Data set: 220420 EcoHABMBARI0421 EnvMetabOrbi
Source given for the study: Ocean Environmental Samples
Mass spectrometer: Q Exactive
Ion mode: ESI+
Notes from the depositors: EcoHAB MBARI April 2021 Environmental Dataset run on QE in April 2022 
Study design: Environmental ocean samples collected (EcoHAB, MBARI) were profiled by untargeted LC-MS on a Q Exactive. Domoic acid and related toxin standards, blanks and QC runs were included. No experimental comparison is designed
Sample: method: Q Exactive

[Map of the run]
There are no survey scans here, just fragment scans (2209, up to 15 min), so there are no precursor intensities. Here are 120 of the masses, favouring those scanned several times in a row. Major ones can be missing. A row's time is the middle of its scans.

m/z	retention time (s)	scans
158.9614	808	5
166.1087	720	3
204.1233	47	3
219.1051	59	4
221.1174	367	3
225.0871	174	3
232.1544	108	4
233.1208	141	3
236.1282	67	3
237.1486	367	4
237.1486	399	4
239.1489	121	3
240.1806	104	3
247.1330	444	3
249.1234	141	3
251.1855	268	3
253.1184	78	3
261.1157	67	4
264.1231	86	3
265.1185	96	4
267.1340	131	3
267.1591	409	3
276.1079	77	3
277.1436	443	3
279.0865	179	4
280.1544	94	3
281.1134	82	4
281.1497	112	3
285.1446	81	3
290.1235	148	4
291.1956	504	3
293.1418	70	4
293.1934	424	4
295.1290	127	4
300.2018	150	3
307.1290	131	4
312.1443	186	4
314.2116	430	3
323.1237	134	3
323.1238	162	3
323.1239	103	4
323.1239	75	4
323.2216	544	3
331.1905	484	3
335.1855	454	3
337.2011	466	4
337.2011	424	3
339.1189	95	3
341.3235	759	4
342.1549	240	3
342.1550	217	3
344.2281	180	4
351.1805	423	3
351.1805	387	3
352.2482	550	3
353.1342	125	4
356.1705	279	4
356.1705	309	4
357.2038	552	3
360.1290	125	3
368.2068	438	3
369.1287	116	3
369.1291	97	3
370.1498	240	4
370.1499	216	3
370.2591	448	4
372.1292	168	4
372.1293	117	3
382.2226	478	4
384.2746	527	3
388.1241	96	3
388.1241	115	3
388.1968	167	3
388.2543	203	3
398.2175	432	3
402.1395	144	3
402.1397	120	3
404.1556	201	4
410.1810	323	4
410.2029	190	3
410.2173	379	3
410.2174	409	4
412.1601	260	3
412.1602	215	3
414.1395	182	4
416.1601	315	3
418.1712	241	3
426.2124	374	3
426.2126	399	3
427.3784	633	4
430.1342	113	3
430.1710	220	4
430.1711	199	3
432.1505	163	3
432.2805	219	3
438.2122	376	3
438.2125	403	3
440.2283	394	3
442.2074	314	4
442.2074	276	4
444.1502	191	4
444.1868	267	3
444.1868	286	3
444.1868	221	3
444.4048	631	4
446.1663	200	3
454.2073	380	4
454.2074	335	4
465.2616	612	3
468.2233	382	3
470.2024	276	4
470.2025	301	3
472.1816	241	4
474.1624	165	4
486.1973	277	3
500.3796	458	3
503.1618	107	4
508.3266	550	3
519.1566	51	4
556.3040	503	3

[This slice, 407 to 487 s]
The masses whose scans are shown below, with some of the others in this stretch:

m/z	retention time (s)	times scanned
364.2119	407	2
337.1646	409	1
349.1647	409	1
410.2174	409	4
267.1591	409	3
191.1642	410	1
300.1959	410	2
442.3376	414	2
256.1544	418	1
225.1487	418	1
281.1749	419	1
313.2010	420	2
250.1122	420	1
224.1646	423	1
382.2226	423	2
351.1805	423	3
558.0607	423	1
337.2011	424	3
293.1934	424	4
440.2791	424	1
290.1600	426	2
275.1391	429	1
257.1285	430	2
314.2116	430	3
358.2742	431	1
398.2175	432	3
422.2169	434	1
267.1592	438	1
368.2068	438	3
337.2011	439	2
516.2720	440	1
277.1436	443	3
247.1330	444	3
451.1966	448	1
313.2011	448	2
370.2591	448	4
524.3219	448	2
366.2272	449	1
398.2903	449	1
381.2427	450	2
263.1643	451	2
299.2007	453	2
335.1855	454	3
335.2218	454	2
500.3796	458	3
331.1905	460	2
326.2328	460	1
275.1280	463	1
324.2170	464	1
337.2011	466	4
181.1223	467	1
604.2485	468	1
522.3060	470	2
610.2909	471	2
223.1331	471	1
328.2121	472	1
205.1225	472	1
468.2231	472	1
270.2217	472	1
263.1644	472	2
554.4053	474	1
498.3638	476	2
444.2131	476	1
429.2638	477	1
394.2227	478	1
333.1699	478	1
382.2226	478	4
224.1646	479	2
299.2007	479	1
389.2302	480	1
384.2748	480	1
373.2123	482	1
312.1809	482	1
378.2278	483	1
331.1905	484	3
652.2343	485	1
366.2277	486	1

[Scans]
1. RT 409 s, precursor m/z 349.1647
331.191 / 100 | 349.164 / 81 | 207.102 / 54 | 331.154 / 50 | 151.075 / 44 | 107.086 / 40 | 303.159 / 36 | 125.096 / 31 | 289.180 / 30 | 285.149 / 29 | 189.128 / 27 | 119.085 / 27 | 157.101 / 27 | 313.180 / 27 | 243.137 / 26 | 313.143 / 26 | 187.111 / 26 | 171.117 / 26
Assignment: Composition C19H25O6+; not identified further. Confidence 1.00.
Annotated peaks:
  107.086 C8H11+
  119.085 C9H11+
  125.096 C8H13O+
  151.075 C9H11O2+ loss of C10H14O4
  157.101 C12H13+ loss of C7H12O6
  171.117 C13H15+ loss of C6H10O6
  187.111 C13H15O+ loss of C6H10O5
  189.128 C13H17O+ loss of C6H8O5
  207.102 C12H15O3+ loss of C7H10O3
  243.137 C16H19O2+ loss of C3H6O4
  285.149 C18H21O3+ loss of CH2O2 + H2O
  303.159 C18H23O4+ loss of CH2O2
  313.143 C19H21O4+ loss of 2 H2O
  331.154 C19H23O5+ loss of H2O
  349.164 precursor

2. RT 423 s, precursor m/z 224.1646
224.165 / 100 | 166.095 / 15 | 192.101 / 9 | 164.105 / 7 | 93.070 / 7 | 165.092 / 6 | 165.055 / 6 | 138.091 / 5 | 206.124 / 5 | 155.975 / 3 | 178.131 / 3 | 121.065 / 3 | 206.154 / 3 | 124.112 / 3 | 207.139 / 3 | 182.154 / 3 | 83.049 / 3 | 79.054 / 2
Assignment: Ion formula probably C13H22NO2+.

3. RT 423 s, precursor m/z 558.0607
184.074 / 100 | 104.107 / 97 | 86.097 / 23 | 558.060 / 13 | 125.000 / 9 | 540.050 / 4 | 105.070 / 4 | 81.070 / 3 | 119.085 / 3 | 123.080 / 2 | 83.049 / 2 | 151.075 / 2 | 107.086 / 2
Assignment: Low-mass fragments fit 104.107 C5H14NO+, 86.097 C5H12N+. Ranked ion formulas (unconfirmed): C16H21N3O17P+, score 0.08.

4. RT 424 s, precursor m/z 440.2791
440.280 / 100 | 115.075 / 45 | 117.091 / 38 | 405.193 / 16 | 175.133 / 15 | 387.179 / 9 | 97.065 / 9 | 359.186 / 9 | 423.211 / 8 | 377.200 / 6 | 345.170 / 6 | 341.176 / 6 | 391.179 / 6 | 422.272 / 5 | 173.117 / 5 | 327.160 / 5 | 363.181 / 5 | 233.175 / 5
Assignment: Ion formula probably C27H38NO4+. Confidence 0.64.
Annotated peaks:
  97.065 C6H9O+
  115.075 C6H11O2+
  117.091 C6H13O2+
  173.117 C9H17O3+
  175.133 C9H19O3+
  233.175 C12H25O4+
  327.160 C20H23O4+ loss of C7H15N
  341.176 C21H25O4+ loss of C6H13N
  440.280 precursor

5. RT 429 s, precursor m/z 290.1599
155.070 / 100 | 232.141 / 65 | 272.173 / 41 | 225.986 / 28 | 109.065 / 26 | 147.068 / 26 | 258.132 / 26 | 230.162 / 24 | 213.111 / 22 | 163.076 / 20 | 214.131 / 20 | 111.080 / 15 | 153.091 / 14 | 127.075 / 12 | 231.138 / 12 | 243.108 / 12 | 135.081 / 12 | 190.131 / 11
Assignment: Composition C13H24NO6+; not identified further. This scan alone may not settle the call.

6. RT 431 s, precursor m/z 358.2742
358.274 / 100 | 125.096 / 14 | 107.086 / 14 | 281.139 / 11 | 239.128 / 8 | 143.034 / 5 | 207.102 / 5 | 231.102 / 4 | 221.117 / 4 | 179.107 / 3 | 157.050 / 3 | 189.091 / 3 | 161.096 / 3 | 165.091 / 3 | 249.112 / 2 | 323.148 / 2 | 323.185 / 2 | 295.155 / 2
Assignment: Low-mass fragments fit 165.091 C10H13O2+, 157.050 C7H9O4+, 143.034 C6H7O4+, 125.096 C8H13O+, 107.086 C8H11+.

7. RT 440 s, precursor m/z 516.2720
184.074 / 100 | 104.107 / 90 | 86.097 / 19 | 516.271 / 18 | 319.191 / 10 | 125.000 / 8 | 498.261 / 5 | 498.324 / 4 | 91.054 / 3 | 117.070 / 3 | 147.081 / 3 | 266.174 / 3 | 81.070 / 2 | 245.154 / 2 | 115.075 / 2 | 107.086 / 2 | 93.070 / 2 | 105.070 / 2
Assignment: Tentatively the lipid LPC 17:5;O (C25H42NO8P, [M+H]+). Confidence 0.74.
Annotated peaks:
  86.097 C5H12N+
  104.107 C5H14NO+
  125.000 C2H6O4P+
  184.074 C5H15NO4P+
  319.191 C19H27O4+ loss of C6H16NO4P
  498.261 C25H41NO7P+ loss of H2O
  516.271 precursor

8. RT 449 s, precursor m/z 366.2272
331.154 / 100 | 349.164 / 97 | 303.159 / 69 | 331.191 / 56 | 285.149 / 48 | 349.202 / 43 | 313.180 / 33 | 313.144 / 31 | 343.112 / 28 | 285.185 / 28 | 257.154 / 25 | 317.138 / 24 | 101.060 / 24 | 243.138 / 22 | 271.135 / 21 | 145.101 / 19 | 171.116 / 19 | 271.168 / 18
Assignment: Ion C20H32NO5+, likely [M+NH4]+ of C20H28O5; structure open. Confidence 0.97.
Annotated peaks:
  101.060 C5H9O2+
  145.101 C11H13+
  171.116 C13H15+ loss of C7H17NO5
  257.154 C17H21O2+
  285.149 C18H21O3+
  285.185 C19H25O2+
  303.159 C18H23O4+
  313.180 C20H25O3+ loss of 2 H2O + NH3
  331.191 C20H27O4+ loss of H2O + NH3
  349.202 C20H29O5+ loss of NH3

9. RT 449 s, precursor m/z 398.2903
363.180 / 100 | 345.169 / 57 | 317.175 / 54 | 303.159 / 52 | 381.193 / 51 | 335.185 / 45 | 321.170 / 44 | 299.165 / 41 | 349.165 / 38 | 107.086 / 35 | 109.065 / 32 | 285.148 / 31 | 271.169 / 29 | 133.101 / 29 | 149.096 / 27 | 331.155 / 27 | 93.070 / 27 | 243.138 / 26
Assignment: Ion C22H40NO5+, likely [M+NH4]+ of C22H36O5; structure open. Some main peaks are unassigned, so the spectrum may be mixed.

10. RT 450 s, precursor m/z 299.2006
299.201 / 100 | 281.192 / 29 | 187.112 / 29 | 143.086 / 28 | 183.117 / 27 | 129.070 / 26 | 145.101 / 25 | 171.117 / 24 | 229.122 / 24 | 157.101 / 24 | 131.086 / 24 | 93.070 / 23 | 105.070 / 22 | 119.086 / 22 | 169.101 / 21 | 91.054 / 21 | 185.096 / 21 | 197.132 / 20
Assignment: Composition C20H27O2+; not identified further. Confidence 1.00.
Annotated peaks:
  91.054 C7H7+
  93.070 C7H9+
  105.070 C8H9+ loss of C12H18O2
  119.086 C9H11+ loss of C11H16O2
  129.070 C10H9+ loss of C10H18O2
  131.086 C10H11+ loss of C10H16O2
  143.086 C11H11+ loss of C9H16O2
  145.101 C11H13+ loss of C9H14O2
  157.101 C12H13+ loss of C8H14O2
  169.101 C13H13+ loss of C7H14O2
  171.117 C13H15+ loss of C7H12O2
  183.117 C14H15+ loss of C6H12O2
  185.096 C13H13O+ loss of C7H14O
  187.112 C13H15O+ loss of C7H12O
  197.132 C15H17+ loss of C5H10O2
  229.122 C15H17O2+ loss of C5H10
  299.201 precursor

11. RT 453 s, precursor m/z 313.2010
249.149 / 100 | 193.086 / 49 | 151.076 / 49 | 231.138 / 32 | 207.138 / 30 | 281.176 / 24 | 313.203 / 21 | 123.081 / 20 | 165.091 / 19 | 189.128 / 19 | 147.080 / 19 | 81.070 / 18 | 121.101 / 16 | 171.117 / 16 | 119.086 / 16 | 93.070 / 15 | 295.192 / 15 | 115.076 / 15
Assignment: Ion C17H29O5+, likely [M+H]+ of C17H28O5; structure open. Confidence 0.81.
Possible structures for C17H28O5 [M+H]+ (probability):
  Arteether, CCOC1OC2OC3(C)CCC4C(C)CCC(C1C)C24OO3 (11%)
  methyl 9-(2-methoxy-3,4-dimethyl-5-oxofuran-2-yl)nonanoate, COC(=O)CCCCCCCCC1(OC)OC(=O)C(C)=C1C (10%)
  something else (79%)
Annotated peaks:
  81.070 C6H9+
  93.070 C7H9+
  115.076 C6H11O2+ loss of C11H18O3
  119.086 C9H11+ loss of C8H18O5
  121.101 C9H13+ loss of C8H16O5
  123.081 C8H11O+ loss of C9H18O4
  147.080 C10H11O+
  151.076 C9H11O2+ loss of C8H18O3
  165.091 C10H13O2+ loss of C7H16O3
  171.117 C13H15+
  207.138 C13H19O2+ loss of C4H10O3
  231.138 C15H19O2+
  249.149 C15H21O3+
  313.203 precursor

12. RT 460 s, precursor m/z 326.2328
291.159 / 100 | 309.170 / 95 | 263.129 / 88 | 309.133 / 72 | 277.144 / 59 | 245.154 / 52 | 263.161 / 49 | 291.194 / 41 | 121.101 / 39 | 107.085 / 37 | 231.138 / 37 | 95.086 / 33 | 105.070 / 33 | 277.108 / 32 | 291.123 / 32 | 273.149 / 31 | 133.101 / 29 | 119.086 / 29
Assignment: Ion C18H32NO4+, likely [M+NH4]+ of C18H28O4; structure open. Confidence 0.81.
Annotated peaks:
  95.086 C7H11+
  105.070 C8H9+
  107.085 C8H11+
  119.086 C9H11+
  121.101 C9H13+
  133.101 C10H13+ loss of C8H19NO4
  231.138 C15H19O2+
  245.154 C16H21O2+

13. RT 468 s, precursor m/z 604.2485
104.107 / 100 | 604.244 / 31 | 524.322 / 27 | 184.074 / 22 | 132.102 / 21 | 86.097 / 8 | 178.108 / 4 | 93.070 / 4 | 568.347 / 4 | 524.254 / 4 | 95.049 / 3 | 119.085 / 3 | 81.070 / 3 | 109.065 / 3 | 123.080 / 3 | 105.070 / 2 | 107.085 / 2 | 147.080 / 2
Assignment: Low-mass fragments fit 132.102 C6H14NO2+, 104.107 C5H14NO+, 86.097 C5H12N+.

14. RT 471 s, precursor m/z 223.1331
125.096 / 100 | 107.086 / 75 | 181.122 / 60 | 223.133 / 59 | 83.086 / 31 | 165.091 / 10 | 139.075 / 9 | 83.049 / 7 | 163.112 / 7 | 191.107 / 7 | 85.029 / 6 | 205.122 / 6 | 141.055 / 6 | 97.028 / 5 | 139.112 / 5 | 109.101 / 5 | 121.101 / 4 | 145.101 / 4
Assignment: Composition C13H19O3+; not identified further. Confidence 1.00.
Annotated peaks:
  83.049 C5H7O+ loss of C8H12O2
  83.086 C6H11+ loss of C7H8O3
  85.029 C4H5O2+ loss of C9H14O
  97.028 C5H5O2+ loss of C8H14O
  107.086 C8H11+ loss of C5H8O3
  109.101 C8H13+ loss of C5H6O3
  121.101 C9H13+ loss of C4H6O3
  125.096 C8H13O+ loss of C5H6O2
  139.075 C8H11O2+ loss of C5H8O
  139.112 C9H15O+ loss of C4H4O2
  141.055 C7H9O3+ loss of C6H10
  163.112 C11H15O+ loss of C2H4O2
  165.091 C10H13O2+ loss of C3H6O
  181.122 C11H17O2+ loss of C2H2O
  191.107 C12H15O2+ loss of CH4O
  205.122 C13H17O2+ loss of H2O
  223.133 precursor

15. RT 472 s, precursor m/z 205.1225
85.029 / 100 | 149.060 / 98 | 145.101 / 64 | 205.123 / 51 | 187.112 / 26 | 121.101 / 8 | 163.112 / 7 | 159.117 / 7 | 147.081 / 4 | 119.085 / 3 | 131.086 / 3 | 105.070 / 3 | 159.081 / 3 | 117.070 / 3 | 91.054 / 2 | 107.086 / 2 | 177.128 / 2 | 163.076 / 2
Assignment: Composition C13H17O2+; not identified further. Confidence 1.00.
Annotated peaks:
  85.029 C4H5O2+ loss of C9H12
  121.101 C9H13+ loss of C4H4O2
  145.101 C11H13+ loss of C2H4O2
  147.081 C10H11O+ loss of C3H6O
  149.060 C9H9O2+ loss of C4H8
  159.117 C12H15+ loss of CH2O2
  163.112 C11H15O+ loss of C2H2O
  187.112 C13H15O+ loss of H2O
  205.123 precursor

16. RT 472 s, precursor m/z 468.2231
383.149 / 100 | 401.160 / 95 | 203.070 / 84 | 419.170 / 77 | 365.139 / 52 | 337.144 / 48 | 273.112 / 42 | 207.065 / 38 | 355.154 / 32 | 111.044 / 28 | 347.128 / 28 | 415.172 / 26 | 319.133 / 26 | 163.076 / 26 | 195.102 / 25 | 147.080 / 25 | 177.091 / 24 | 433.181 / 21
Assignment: Ion C23H34NO9+, likely [M+NH4]+ of C23H30O9; structure open. Confidence 0.99.
Annotated peaks:
  111.044 C6H7O2+
  147.080 C10H11O+
  163.076 C10H11O2+
  177.091 C11H13O2+
  195.102 C11H15O3+
  203.070 C12H11O3+
  207.065 C11H11O4+
  273.112 C16H17O4+ loss of C7H17NO5
  319.133 C21H19O3+
  337.144 C21H21O4+
  355.154 C21H23O5+
  365.139 C22H21O5+
  383.149 C22H23O6+
  401.160 C22H25O7+
  419.170 C22H27O8+

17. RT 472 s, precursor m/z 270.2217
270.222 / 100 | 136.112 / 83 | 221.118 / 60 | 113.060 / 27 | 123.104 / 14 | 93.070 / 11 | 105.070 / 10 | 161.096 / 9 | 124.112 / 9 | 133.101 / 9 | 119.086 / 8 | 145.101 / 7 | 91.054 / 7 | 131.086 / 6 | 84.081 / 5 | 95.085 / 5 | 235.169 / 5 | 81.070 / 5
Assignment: Ion C19H28N+, likely [M+H]+ of C19H27N; structure open. Confidence 0.75.
Annotated peaks:
  81.070 C6H9+ loss of C13H19N
  84.081 C5H10N+ loss of C14H18
  91.054 C7H7+ loss of C12H21N
  93.070 C7H9+ loss of C12H19N
  95.085 C7H11+ loss of C12H17N
  105.070 C8H9+ loss of C11H19N
  119.086 C9H11+ loss of C10H17N
  124.112 C8H14N+ loss of C11H14
  131.086 C10H11+ loss of C9H17N
  133.101 C10H13+ loss of C9H15N
  136.112 C9H14N+ loss of C10H14
  145.101 C11H13+ loss of C8H15N
  270.222 precursor

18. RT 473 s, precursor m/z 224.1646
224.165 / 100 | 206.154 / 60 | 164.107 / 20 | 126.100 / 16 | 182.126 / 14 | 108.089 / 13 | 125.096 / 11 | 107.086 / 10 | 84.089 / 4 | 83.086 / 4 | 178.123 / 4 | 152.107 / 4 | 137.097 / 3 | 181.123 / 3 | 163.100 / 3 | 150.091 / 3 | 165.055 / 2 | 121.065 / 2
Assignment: Ion C13H22NO2+, likely [M+H]+ of C13H21NO2; structure open. Confidence 0.89.
Possible structures for C13H21NO2 [M+H]+ (probability):
  CC(C)C=C1CC(C)(O)C2CCCN2C1=O (5%)
  CC12CCC(C(=CNCCO)C1=O)C2(C)C (in silico) (5%)
  something else (90%)
Annotated peaks:
  83.086 C6H11+ loss of C7H11NO2
  107.086 C8H11+ loss of C5H11NO2
  125.096 C8H13O+ loss of C5H9NO
  137.097 C9H13O+ loss of C4H9NO
  150.091 C9H12NO+ loss of C4H10O
  152.107 C9H14NO+ loss of C4H8O
  164.107 C10H14NO+ loss of C3H8O
  178.123 C11H16NO+ loss of C2H6O
  181.123 C11H17O2+ loss of C2H5N
  206.154 C13H20NO+ loss of H2O
  224.165 precursor

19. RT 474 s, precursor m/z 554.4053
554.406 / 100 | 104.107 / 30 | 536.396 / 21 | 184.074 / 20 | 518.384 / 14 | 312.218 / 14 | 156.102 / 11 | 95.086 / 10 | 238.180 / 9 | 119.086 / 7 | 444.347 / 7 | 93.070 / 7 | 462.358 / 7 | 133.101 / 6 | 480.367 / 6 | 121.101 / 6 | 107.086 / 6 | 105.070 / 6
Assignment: Losses from the precursor: H2O to 536.396, 2 H2O to 518.384. Low-mass fragments fit 156.102 C8H14NO2+, 133.101 C10H13+, 121.101 C9H13+, 119.086 C9H11+, 107.086 C8H11+, 105.070 C8H9+, 104.107 C5H14NO+, 95.086 C7H11+, 93.070 C7H9+.

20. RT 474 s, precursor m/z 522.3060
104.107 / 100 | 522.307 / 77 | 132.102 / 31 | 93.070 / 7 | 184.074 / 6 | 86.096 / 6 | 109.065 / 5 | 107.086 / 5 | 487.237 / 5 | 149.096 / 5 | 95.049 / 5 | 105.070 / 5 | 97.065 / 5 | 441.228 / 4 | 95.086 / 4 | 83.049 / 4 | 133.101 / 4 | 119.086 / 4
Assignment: Ranked ion formulas (unconfirmed): C28H44NO8+, score 0.77. If C28H44NO8+: assigned ions: 441.228 C26H33O6+, 149.096 C10H13O+, 109.065 C7H9O+, 107.086 C8H11+, 105.070 C8H9+, 97.065 C6H9O+, 95.086 C7H11+, 95.049 C6H7O+, 93.070 C7H9+, 83.049 C5H7O+.

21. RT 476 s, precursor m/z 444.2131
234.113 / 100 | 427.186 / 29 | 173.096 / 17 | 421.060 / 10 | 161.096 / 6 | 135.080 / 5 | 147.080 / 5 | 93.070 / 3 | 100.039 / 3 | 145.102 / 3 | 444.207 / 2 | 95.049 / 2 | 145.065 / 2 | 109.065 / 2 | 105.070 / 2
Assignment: Composition C23H30N3O6+; not identified further. Confidence 0.99.
Annotated peaks:
  135.080 C9H11O+
  147.080 C10H11O+
  161.096 C11H13O+
  173.096 C12H13O+
  234.113 C13H16NO3+
  427.186 C23H27N2O6+ loss of NH3

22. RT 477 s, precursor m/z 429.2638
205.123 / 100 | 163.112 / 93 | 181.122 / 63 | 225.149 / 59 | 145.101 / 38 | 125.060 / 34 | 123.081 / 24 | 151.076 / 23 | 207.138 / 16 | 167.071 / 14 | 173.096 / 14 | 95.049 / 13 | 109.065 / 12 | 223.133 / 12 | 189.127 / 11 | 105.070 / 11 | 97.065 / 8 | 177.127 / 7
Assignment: Ion formula probably C26H37O5+. Confidence 0.65.
Annotated peaks:
  95.049 C6H7O+
  97.065 C6H9O+
  105.070 C8H9+
  109.065 C7H9O+
  123.081 C8H11O+
  125.060 C7H9O2+
  145.101 C11H13+
  151.076 C9H11O2+
  163.112 C11H15O+
  167.071 C9H11O3+
  173.096 C12H13O+
  177.127 C12H17O+
  181.122 C11H17O2+
  189.127 C13H17O+
  205.123 C13H17O2+
  207.138 C13H19O2+
  223.133 C13H19O3+
  225.149 C13H21O3+

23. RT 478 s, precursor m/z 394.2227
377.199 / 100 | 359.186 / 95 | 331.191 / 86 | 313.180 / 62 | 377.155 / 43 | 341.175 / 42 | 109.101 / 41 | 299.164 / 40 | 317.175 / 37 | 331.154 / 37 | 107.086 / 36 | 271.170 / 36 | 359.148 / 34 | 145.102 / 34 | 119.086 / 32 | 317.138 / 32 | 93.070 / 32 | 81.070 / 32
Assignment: Ion C21H32NO6+, likely [M+NH4]+ of C21H28O6; structure open. Confidence 0.95.
Annotated peaks:
  81.070 C6H9+
  93.070 C7H9+
  107.086 C8H11+
  109.101 C8H13+
  119.086 C9H11+
  145.102 C11H13+
  271.170 C18H23O2+ loss of C3H9NO4
  299.164 C19H23O3+
  313.180 C20H25O3+
  317.138 C18H21O5+
  317.175 C19H25O4+ loss of C2H7NO2
  331.154 C19H23O5+
  331.191 C20H27O4+ loss of CH5NO2
  341.175 C21H25O4+ loss of 2 H2O + NH3
  359.186 C21H27O5+ loss of H2O + NH3

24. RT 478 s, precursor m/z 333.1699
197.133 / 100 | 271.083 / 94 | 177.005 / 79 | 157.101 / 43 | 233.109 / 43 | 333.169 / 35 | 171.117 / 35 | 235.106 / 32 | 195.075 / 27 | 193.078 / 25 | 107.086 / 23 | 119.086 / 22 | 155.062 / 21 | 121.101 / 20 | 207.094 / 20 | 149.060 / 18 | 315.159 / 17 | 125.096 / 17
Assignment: Ion formula probably C19H25O5+. Confidence 0.82.
Annotated peaks:
  107.086 C8H11+
  119.086 C9H11+
  121.101 C9H13+
  125.096 C8H13O+
  149.060 C9H9O2+ loss of C10H16O3
  157.101 C12H13+ loss of C7H12O5
  171.117 C13H15+ loss of C6H10O5
  197.133 C15H17+ loss of C4H8O5
  315.159 C19H23O4+ loss of H2O
  333.169 precursor

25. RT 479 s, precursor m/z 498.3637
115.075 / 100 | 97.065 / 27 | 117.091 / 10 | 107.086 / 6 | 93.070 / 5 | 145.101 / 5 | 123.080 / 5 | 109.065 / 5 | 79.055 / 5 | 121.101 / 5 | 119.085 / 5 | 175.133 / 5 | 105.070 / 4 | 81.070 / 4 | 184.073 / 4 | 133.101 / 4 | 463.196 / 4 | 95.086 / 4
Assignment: Ion C24H52NO9+, likely [M+NH4]+ of C24H48O9; structure open. Confidence 0.89.
Annotated peaks:
  79.055 C6H7+
  81.070 C6H9+
  93.070 C7H9+
  97.065 C6H9O+
  105.070 C8H9+
  107.086 C8H11+
  109.065 C7H9O+
  115.075 C6H11O2+
  117.091 C6H13O2+
  119.085 C9H11+
  121.101 C9H13+
  123.080 C8H11O+
  145.101 C11H13+
  175.133 C9H19O3+

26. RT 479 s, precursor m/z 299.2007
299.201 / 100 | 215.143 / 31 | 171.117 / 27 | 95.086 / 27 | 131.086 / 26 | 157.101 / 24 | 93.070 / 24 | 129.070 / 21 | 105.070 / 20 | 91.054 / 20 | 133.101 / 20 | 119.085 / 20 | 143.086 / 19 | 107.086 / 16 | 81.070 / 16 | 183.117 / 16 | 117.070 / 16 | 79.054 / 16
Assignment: Composition C20H27O2+; not identified further. Confidence 1.00.
Annotated peaks:
  79.054 C6H7+
  81.070 C6H9+
  91.054 C7H7+
  93.070 C7H9+
  95.086 C7H11+
  105.070 C8H9+ loss of C12H18O2
  107.086 C8H11+ loss of C12H16O2
  117.070 C9H9+ loss of C11H18O2
  119.085 C9H11+ loss of C11H16O2
  129.070 C10H9+ loss of C10H18O2
  131.086 C10H11+ loss of C10H16O2
  133.101 C10H13+ loss of C10H14O2
  143.086 C11H11+ loss of C9H16O2
  157.101 C12H13+ loss of C8H14O2
  171.117 C13H15+ loss of C7H12O2
  183.117 C14H15+ loss of C6H12O2
  215.143 C15H19O+ loss of C5H8O
  299.201 precursor

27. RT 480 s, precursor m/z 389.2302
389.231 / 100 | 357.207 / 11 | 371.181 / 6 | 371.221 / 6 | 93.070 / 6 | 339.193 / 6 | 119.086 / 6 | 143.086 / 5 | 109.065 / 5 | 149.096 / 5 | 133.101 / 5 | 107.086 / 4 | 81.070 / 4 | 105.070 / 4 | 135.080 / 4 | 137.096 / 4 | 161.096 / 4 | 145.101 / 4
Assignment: Ion C21H34NaO5+, likely [M+Na]+ of C21H34O5; structure open. Another ion of the same compound would help confirm this. Confidence 0.92.
Annotated peaks:
  81.070 C6H9+
  93.070 C7H9+
  105.070 C8H9+
  107.086 C8H11+
  109.065 C7H9O+
  119.086 C9H11+
  133.101 C10H13+
  135.080 C9H11O+
  137.096 C9H13O+
  143.086 C11H11+
  145.101 C11H13+
  149.096 C10H13O+
  161.096 C11H13O+
  389.231 precursor

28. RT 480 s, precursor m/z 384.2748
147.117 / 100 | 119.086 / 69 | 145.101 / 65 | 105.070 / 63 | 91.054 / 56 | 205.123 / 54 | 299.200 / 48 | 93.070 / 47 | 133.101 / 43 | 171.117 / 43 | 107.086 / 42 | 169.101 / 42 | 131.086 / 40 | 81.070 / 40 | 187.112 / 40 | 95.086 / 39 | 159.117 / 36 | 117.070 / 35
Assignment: Appears at about the same time as scan 27, and the two masses fit one molecule, C21H34O5, as [M+Na]+ there and [M+NH4]+ here. So this ion is probably C21H38NO5+.
Annotated peaks:
  81.070 C6H9+
  91.054 C7H7+
  93.070 C7H9+
  95.086 C7H11+
  105.070 C8H9+
  107.086 C8H11+
  117.070 C9H9+
  119.086 C9H11+
  131.086 C10H11+
  133.101 C10H13+
  145.101 C11H13+
  147.117 C11H15+
  159.117 C12H15+
  169.101 C13H13+
  171.117 C13H15+
  187.112 C13H15O+
  205.123 C13H17O2+
  299.200 C20H27O2+

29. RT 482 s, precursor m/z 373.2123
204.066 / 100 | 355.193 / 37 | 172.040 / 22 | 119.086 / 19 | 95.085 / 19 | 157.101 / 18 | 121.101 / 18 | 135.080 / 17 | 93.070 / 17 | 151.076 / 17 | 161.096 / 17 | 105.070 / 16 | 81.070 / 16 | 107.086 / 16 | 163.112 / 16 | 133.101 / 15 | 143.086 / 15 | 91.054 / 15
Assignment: Low-mass fragments fit 163.112 C11H15O+, 157.101 C12H13+, 151.076 C9H11O2+, 143.086 C11H11+, 135.080 C9H11O+, 133.101 C10H13+, 121.101 C9H13+, 119.086 C9H11+, 107.086 C8H11+, 105.070 C8H9+, 95.085 C7H11+, 93.070 C7H9+, 91.054 C7H7+, 81.070 C6H9+.

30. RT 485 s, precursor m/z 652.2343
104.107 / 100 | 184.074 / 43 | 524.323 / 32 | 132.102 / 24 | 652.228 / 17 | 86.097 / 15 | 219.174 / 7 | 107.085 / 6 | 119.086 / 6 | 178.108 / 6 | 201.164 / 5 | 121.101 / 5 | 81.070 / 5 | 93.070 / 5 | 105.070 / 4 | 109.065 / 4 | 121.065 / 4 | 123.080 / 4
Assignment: Low-mass fragments fit 132.102 C6H14NO2+, 121.101 C9H13+, 119.086 C9H11+, 107.085 C8H11+, 104.107 C5H14NO+, 86.097 C5H12N+, 81.070 C6H9+.

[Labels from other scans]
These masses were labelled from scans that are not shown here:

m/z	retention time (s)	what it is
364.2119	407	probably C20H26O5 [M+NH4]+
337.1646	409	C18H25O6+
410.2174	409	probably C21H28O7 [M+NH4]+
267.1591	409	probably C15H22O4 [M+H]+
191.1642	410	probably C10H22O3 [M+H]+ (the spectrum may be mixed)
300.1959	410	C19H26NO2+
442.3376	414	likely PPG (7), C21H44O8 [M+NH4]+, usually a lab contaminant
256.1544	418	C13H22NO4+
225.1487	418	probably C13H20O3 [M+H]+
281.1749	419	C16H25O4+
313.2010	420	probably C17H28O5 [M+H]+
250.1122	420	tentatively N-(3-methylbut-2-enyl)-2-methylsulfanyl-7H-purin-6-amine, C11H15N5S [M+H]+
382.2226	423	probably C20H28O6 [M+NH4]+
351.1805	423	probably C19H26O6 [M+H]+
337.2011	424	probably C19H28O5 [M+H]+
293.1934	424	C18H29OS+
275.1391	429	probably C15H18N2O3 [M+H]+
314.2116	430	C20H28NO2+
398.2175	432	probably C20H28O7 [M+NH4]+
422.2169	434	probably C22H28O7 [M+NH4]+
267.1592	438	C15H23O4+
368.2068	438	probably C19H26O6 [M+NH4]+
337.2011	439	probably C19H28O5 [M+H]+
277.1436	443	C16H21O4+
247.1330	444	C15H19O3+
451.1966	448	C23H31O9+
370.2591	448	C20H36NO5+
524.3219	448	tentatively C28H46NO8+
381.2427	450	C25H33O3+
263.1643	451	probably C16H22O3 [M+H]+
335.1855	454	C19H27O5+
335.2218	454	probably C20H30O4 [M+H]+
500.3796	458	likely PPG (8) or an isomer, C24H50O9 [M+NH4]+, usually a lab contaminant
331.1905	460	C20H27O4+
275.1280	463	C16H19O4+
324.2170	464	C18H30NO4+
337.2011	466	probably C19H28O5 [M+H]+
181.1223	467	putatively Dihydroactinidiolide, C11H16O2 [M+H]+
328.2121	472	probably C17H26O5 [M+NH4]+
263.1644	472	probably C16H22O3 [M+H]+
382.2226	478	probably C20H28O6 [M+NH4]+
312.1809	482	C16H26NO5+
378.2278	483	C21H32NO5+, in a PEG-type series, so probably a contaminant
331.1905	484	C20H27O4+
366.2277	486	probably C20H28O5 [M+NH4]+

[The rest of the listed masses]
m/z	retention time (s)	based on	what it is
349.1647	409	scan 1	C19H25O6+
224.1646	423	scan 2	tentatively C13H22NO2+
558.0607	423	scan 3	not assigned
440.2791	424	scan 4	tentatively C27H38NO4+
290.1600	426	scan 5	probably C13H24NO6+
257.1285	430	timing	probably [M+H-H2O]+ of the molecule that gives 275.1391 (C15H18N2O3)
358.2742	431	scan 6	not assigned
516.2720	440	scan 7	tentatively LPC 17:5;O, C25H42NO8P [M+H]+
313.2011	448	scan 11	probably C17H28O5 [M+H]+
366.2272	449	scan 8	probably C20H28O5 [M+NH4]+
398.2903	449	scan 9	probably C22H36O5 [M+NH4]+ (the spectrum may be mixed)
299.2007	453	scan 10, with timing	probably [M+H-2H2O]+ of the molecule that gives 335.2218 (C20H30O4)
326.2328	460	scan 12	probably C18H28O4 [M+NH4]+
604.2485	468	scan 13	not assigned
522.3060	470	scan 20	not assigned
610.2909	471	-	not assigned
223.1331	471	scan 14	C13H19O3+
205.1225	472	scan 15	C13H17O2+
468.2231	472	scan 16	probably C23H30O9 [M+NH4]+
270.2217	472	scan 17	probably C19H27N [M+H]+
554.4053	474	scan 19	not assigned
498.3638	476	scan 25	probably C24H48O9 [M+NH4]+
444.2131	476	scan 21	C23H30N3O6+
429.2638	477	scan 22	tentatively C26H37O5+
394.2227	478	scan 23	probably C21H28O6 [M+NH4]+
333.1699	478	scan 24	tentatively C19H25O5+
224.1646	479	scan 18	probably C13H21NO2 [M+H]+
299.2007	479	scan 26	C20H27O2+
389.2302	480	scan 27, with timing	probably [M+Na]+ of the molecule that gives 384.2748 (C21H34O5)
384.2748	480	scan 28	probably C21H34O5 [M+NH4]+
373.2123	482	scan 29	not assigned
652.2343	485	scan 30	not assigned

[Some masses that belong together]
- At 429 s, 2 masses probably come from one molecule, C15H18N2O3: 275.1391 [M+H]+ and 257.1285 [M+H-H2O]+.
- At 454 s, 2 masses probably come from one molecule, C20H30O4: 335.2218 [M+H]+ and 299.2007 [M+H-2H2O]+.
- At 480 s, 2 masses probably come from one molecule, C21H34O5: 384.2748 [M+NH4]+ and 389.2302 [M+Na]+.